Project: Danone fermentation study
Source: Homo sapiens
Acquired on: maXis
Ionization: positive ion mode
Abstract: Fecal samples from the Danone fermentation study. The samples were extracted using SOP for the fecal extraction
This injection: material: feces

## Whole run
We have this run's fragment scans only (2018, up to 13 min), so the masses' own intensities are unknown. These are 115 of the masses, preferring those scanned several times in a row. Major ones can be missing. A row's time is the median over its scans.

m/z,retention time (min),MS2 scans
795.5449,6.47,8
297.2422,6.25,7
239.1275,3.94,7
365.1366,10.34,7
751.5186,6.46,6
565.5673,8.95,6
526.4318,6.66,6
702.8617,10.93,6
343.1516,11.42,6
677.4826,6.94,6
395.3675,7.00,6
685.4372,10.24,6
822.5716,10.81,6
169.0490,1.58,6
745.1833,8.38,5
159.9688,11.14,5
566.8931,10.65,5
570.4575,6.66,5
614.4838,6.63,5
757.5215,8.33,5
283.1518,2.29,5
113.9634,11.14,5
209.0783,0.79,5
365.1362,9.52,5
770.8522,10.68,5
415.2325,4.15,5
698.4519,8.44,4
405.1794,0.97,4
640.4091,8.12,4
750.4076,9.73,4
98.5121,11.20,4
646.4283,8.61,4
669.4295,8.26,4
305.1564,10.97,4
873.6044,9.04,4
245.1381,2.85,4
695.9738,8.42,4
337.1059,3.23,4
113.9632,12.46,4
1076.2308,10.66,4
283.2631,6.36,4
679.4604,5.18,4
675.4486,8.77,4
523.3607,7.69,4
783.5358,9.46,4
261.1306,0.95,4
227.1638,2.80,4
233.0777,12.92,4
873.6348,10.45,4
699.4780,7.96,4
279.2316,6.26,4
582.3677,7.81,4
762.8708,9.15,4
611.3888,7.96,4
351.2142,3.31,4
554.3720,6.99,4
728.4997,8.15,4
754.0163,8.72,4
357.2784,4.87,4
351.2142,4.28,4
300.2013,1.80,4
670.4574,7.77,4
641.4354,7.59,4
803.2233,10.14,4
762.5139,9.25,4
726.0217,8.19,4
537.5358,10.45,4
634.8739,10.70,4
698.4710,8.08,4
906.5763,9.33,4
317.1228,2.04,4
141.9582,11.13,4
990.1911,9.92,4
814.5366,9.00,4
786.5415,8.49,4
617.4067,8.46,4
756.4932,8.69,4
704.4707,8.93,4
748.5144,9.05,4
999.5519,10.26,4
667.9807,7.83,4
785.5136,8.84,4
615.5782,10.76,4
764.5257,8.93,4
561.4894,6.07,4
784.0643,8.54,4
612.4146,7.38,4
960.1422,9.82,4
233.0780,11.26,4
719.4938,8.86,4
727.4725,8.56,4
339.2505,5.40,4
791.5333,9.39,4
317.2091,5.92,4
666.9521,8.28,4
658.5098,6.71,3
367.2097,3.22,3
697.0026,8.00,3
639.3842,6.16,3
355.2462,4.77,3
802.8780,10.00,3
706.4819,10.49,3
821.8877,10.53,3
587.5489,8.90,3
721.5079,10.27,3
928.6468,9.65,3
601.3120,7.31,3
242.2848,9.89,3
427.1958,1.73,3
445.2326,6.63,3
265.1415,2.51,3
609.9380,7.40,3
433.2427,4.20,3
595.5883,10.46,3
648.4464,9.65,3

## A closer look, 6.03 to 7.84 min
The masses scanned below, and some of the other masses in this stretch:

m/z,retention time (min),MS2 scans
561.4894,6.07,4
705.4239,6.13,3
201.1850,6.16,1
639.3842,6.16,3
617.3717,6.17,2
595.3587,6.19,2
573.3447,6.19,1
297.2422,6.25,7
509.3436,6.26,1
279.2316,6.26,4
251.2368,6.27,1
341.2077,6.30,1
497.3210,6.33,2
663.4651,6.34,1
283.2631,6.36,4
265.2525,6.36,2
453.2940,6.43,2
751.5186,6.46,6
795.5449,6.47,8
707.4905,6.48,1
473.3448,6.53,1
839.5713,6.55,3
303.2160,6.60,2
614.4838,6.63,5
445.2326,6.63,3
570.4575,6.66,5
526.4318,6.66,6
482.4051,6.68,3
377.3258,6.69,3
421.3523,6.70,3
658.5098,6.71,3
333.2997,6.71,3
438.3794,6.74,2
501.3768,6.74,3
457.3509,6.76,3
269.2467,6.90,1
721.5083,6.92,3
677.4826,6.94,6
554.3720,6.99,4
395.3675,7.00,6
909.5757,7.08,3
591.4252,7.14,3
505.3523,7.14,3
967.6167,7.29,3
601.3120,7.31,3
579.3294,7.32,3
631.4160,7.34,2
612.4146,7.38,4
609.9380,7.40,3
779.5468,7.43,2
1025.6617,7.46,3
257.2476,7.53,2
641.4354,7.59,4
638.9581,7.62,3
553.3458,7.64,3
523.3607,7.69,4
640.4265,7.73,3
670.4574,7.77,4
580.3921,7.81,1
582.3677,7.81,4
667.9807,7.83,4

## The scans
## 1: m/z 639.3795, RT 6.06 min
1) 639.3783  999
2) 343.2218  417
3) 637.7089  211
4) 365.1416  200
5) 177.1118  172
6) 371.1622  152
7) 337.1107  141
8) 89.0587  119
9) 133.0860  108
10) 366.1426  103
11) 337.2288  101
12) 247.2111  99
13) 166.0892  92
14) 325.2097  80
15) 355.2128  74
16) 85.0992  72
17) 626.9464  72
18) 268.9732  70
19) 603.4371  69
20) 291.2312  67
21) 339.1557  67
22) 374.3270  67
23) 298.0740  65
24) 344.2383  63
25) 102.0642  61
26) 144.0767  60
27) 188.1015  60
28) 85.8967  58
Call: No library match. No formula scored well. By mass alone: 133.0860 C6H13O3+, 89.0587 C4H9O2+. Commonly read as 133.0860 (polyethylene glycol unit), 89.0587 (polyethylene glycol unit), though other structures fit.

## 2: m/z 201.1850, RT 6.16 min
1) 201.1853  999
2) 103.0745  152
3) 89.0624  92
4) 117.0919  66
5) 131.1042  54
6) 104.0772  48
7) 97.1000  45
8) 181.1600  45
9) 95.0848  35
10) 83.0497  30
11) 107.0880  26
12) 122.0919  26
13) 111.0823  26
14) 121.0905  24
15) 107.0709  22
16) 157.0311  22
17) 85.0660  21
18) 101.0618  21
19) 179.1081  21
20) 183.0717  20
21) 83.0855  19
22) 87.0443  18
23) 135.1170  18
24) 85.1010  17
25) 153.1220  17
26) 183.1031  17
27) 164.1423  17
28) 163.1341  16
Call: Composition C12H25O2+; not identified further.

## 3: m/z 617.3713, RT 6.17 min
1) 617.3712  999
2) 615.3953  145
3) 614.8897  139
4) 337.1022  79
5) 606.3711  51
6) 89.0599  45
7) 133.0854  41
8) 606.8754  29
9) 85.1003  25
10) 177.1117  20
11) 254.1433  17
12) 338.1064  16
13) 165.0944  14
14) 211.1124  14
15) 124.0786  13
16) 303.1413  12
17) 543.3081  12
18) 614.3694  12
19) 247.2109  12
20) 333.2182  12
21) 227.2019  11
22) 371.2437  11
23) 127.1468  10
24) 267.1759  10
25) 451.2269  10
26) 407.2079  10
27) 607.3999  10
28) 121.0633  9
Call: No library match. No formula scored well. By mass alone: 89.0599 C4H9O2+, 85.1003 C6H13+. Commonly read as 89.0599 (polyethylene glycol unit), though other structures fit.

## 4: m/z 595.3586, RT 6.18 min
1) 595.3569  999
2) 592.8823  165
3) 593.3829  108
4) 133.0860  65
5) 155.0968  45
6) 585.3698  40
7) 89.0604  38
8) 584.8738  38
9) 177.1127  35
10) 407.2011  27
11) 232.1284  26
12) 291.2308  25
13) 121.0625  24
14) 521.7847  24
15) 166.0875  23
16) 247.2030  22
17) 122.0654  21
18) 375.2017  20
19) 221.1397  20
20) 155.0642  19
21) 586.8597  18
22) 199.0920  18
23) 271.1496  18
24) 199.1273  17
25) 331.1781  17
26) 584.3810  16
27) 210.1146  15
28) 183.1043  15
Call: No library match. No formula scored well. By mass alone: 133.0860 C6H13O3+, 89.0604 C4H9O2+. Commonly read as 133.0860 (polyethylene glycol unit), 89.0604 (polyethylene glycol unit), though other structures fit.

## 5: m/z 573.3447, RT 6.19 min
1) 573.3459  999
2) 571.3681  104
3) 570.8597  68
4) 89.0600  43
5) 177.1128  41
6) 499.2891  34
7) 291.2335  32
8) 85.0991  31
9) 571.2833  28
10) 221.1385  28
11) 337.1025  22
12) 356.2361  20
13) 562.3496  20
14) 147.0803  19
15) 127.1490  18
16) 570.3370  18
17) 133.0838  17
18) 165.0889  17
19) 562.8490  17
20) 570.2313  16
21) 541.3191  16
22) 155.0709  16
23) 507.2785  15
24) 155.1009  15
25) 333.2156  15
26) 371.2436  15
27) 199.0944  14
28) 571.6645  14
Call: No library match. No formula scored well. Losses from the precursor: CH4O to 541.3191. By mass alone: 155.0709 C8H11O3+, 89.0600 C4H9O2+. Commonly read as 89.0600 (polyethylene glycol unit), though other structures fit.

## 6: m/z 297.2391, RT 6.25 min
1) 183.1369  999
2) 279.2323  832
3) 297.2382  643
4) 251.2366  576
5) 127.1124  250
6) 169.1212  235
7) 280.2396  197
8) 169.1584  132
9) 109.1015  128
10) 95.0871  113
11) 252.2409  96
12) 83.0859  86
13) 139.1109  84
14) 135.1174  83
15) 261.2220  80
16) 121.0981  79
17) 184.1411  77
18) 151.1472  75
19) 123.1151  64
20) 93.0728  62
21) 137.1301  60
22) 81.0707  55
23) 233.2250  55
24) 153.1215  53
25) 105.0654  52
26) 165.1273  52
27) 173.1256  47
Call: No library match. No formula scored well. By mass alone: 83.0859 C6H11+, 81.0707 C6H9+.

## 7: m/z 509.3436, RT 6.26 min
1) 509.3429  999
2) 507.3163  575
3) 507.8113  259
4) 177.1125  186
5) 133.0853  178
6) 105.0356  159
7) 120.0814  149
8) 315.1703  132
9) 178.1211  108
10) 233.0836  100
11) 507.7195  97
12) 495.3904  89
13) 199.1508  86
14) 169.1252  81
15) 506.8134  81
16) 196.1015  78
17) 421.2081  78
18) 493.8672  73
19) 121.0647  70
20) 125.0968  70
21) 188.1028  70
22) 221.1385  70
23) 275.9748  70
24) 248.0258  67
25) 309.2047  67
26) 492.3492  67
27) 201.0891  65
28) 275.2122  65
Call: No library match. No formula scored well. By mass alone: 125.0968 C8H13O+, 120.0814 C8H10N+. Commonly read as 120.0814 (phenylalanine immonium), though other structures fit.

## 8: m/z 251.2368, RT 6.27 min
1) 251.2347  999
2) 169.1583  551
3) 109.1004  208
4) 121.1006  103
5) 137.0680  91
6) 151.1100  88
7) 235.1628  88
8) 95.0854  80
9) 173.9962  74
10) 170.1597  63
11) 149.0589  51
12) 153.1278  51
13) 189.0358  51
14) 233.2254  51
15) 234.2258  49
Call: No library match. Tentative formulas, best first: C17H31O+ 0.91. By mass alone: 153.1278 C10H17O+, 121.1006 C9H13+, 109.1004 C8H13+, 95.0854 C7H11+.

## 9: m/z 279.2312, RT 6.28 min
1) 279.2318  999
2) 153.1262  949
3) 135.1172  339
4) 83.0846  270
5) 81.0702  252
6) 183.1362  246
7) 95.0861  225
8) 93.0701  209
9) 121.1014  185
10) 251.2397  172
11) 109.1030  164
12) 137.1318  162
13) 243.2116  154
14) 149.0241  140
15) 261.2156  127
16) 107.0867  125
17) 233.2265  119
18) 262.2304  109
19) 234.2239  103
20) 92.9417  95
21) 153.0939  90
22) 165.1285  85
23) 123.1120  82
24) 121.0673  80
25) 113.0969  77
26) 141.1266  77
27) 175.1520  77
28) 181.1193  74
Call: Composition C18H31O2+; not identified further.

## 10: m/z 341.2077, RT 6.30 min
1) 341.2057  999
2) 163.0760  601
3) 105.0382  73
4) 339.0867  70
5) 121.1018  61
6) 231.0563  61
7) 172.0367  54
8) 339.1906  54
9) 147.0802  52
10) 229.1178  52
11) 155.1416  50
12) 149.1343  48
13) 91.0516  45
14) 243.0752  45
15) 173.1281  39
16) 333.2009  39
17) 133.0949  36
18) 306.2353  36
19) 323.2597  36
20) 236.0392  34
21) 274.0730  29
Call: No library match. Tentative formulas, best first: C17H29N2O5+ 0.08. By mass alone: 121.1018 C9H13+.

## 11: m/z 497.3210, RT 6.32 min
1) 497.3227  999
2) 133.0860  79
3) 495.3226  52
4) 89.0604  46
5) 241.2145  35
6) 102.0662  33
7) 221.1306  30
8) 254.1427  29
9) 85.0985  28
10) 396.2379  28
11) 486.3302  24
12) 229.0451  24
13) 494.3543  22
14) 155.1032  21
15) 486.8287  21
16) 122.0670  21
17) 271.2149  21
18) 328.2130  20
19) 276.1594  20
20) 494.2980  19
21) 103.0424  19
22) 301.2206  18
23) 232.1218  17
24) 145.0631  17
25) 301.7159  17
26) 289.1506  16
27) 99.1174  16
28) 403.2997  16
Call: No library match. No formula scored well. By mass alone: 133.0860 C6H13O3+, 99.1174 C7H15+, 89.0604 C4H9O2+. Commonly read as 133.0860 (polyethylene glycol unit), 89.0604 (polyethylene glycol unit), though other structures fit.

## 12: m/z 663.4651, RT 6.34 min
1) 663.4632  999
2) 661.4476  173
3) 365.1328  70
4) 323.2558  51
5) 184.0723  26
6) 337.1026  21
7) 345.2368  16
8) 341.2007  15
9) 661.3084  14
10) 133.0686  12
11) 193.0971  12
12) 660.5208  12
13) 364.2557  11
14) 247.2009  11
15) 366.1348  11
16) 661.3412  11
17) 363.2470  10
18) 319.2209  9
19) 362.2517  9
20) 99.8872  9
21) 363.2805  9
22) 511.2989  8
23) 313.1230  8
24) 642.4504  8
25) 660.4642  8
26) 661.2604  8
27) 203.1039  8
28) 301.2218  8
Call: Best ion formula, uncertain: C33H68NaO11+. Another ion of the same compound would help confirm this.

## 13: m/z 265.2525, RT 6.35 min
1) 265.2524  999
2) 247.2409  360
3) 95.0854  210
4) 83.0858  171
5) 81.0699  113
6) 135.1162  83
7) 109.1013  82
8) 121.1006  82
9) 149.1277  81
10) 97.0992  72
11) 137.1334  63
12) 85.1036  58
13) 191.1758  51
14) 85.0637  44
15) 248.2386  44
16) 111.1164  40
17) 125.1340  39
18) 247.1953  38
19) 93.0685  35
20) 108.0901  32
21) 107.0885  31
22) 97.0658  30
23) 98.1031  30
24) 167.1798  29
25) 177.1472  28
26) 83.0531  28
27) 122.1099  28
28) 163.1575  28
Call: Likely formula C18H34O2 ([M+H-H2O]+, ion C18H33O+). Likely class: Fatty Acyls.

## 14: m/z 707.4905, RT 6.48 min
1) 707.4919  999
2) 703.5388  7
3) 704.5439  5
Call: Best ion formula, uncertain: C35H72NaO12+. Another ion of the same compound would help confirm this.

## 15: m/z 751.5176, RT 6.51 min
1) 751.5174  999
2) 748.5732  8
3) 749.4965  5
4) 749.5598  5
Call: Best ion formula, uncertain: C37H76NaO13+. Another ion of the same compound would help confirm this.

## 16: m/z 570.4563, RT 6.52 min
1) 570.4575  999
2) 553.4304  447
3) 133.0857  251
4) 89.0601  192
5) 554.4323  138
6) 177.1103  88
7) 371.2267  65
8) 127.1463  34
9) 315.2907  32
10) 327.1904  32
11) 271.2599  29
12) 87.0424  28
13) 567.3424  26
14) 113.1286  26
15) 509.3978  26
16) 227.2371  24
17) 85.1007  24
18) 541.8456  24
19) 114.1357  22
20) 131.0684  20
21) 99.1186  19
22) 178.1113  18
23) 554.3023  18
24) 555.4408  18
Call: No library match. No formula scored well. Losses from the precursor: NH3 to 553.4304. By mass alone: 89.0601 C4H9O2+, 85.1007 C6H13+. Commonly read as 89.0601 (polyethylene glycol unit), though other structures fit.

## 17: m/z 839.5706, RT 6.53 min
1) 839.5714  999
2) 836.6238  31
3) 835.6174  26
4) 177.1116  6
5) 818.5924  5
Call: Best ion formula, uncertain: C41H84NaO15+. Another ion of the same compound would help confirm this.

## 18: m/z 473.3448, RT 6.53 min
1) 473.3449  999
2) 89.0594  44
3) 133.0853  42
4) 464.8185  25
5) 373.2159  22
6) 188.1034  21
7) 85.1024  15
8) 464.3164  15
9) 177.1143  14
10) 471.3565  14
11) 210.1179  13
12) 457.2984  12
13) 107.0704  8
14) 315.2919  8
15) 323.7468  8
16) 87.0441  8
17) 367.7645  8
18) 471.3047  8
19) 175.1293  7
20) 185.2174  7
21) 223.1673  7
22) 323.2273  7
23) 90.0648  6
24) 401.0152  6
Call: Best ion formula, uncertain: C24H50NaO7+.

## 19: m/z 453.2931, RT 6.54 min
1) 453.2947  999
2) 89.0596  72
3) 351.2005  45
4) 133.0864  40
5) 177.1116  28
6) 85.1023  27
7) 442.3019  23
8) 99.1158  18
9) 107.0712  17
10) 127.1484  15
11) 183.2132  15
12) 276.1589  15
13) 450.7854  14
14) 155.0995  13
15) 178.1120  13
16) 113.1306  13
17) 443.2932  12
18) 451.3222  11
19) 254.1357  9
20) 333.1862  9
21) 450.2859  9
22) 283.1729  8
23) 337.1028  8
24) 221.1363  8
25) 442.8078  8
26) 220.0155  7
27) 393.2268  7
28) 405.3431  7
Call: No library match. No formula scored well. By mass alone: 133.0864 C6H13O3+, 127.1484 C9H19+, 89.0596 C4H9O2+. Commonly read as 133.0864 (polyethylene glycol unit), 89.0596 (polyethylene glycol unit), though other structures fit.

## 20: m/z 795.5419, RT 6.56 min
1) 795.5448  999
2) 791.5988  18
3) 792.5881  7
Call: Best ion formula, uncertain: C39H80NaO14+. Another ion of the same compound would help confirm this.

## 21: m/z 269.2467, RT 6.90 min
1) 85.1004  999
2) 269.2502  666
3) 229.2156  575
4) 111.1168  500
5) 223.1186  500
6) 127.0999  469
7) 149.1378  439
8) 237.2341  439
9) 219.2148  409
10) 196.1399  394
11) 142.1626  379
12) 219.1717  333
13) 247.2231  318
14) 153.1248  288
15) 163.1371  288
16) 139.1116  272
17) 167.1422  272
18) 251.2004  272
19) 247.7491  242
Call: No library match. Tentative formulas, best first: C17H33O2+ 0.19. By mass alone: 111.1168 C8H15+, 85.1004 C6H13+.

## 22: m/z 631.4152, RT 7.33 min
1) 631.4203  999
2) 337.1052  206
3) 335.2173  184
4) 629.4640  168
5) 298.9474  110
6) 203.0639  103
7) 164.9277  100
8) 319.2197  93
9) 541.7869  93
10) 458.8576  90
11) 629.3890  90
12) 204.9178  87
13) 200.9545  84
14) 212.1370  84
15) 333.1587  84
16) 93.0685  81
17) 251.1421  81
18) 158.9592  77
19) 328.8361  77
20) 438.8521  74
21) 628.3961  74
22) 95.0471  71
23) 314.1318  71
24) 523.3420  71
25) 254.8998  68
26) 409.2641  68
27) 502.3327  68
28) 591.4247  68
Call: Best ion formula, uncertain: C35H60NaO8+. Another ion of the same compound would help confirm this.

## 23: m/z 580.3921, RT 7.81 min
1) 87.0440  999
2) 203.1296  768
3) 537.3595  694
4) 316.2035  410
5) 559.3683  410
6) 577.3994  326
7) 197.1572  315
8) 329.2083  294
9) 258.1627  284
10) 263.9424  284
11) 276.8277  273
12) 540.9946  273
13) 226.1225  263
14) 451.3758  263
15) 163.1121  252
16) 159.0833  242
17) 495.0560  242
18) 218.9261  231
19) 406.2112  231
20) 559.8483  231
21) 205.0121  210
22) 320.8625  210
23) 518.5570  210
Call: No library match. No formula scored well. By mass alone: 163.1121 C11H15O+, 87.0440 C4H7O2+.

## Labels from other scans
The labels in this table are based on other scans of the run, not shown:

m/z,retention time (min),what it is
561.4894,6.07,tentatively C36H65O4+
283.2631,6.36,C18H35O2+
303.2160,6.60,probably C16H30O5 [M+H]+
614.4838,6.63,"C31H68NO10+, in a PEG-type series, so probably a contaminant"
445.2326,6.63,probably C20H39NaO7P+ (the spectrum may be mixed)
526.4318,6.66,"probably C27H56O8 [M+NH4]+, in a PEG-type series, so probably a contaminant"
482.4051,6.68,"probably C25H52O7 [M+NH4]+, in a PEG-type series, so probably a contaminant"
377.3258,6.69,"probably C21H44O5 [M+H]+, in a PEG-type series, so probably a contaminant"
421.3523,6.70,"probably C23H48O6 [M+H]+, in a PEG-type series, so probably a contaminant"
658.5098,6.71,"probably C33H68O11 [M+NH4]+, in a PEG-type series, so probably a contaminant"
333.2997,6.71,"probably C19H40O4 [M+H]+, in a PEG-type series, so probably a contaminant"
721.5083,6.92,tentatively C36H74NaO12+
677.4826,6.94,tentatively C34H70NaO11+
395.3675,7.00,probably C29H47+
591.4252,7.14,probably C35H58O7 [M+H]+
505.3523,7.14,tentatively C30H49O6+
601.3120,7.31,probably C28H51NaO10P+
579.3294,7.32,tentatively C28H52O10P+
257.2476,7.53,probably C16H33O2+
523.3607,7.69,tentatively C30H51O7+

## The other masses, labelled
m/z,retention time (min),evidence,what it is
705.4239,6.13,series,"likely an ethoxylated polymer, one of a series with steps of C2H4O"
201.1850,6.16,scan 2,probably C12H25O2+
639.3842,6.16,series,"likely an ethoxylated polymer, one of a series with steps of C2H4O"
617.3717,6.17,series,"likely an ethoxylated polymer, one of a series with steps of C2H4O"
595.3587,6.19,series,"likely an ethoxylated polymer, one of a series with steps of C2H4O"
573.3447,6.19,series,"likely an ethoxylated polymer, one of a series with steps of C2H4O"
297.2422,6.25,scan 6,unassigned
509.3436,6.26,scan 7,unassigned
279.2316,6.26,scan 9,probably C18H31O2+
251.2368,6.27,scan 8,unassigned
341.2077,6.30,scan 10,unassigned
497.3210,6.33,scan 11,unassigned
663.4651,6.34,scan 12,tentatively C33H68NaO11+
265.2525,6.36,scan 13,probably C18H34O2 [M+H-H2O]+
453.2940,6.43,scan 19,unassigned
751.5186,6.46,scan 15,tentatively C37H76NaO13+
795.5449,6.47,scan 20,tentatively C39H80NaO14+
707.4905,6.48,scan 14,tentatively C35H72NaO12+
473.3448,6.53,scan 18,tentatively C24H50NaO7+
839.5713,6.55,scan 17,tentatively C41H84NaO15+
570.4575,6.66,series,"likely an ethoxylated polymer, one of a series with steps of C2H4O"
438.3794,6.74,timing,"probably [M+NH4]+ of the molecule that gives 421.3523 (C23H48O6), in a PEG-type series, so probably a contaminant"
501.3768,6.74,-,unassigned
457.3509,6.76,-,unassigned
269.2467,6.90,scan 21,unassigned
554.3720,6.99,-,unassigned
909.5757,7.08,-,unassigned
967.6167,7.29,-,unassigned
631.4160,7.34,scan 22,tentatively C35H60NaO8+
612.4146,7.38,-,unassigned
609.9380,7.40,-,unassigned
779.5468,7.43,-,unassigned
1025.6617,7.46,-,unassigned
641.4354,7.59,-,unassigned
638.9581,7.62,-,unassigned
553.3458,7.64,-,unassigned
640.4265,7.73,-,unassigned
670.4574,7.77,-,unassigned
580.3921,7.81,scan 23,unassigned
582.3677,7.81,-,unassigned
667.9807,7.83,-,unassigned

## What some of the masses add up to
- At 6.70 min, 2 masses probably come from one molecule, C23H48O6, in a PEG-type series, so probably a contaminant: 421.3523 [M+H]+ and 438.3794 [M+NH4]+.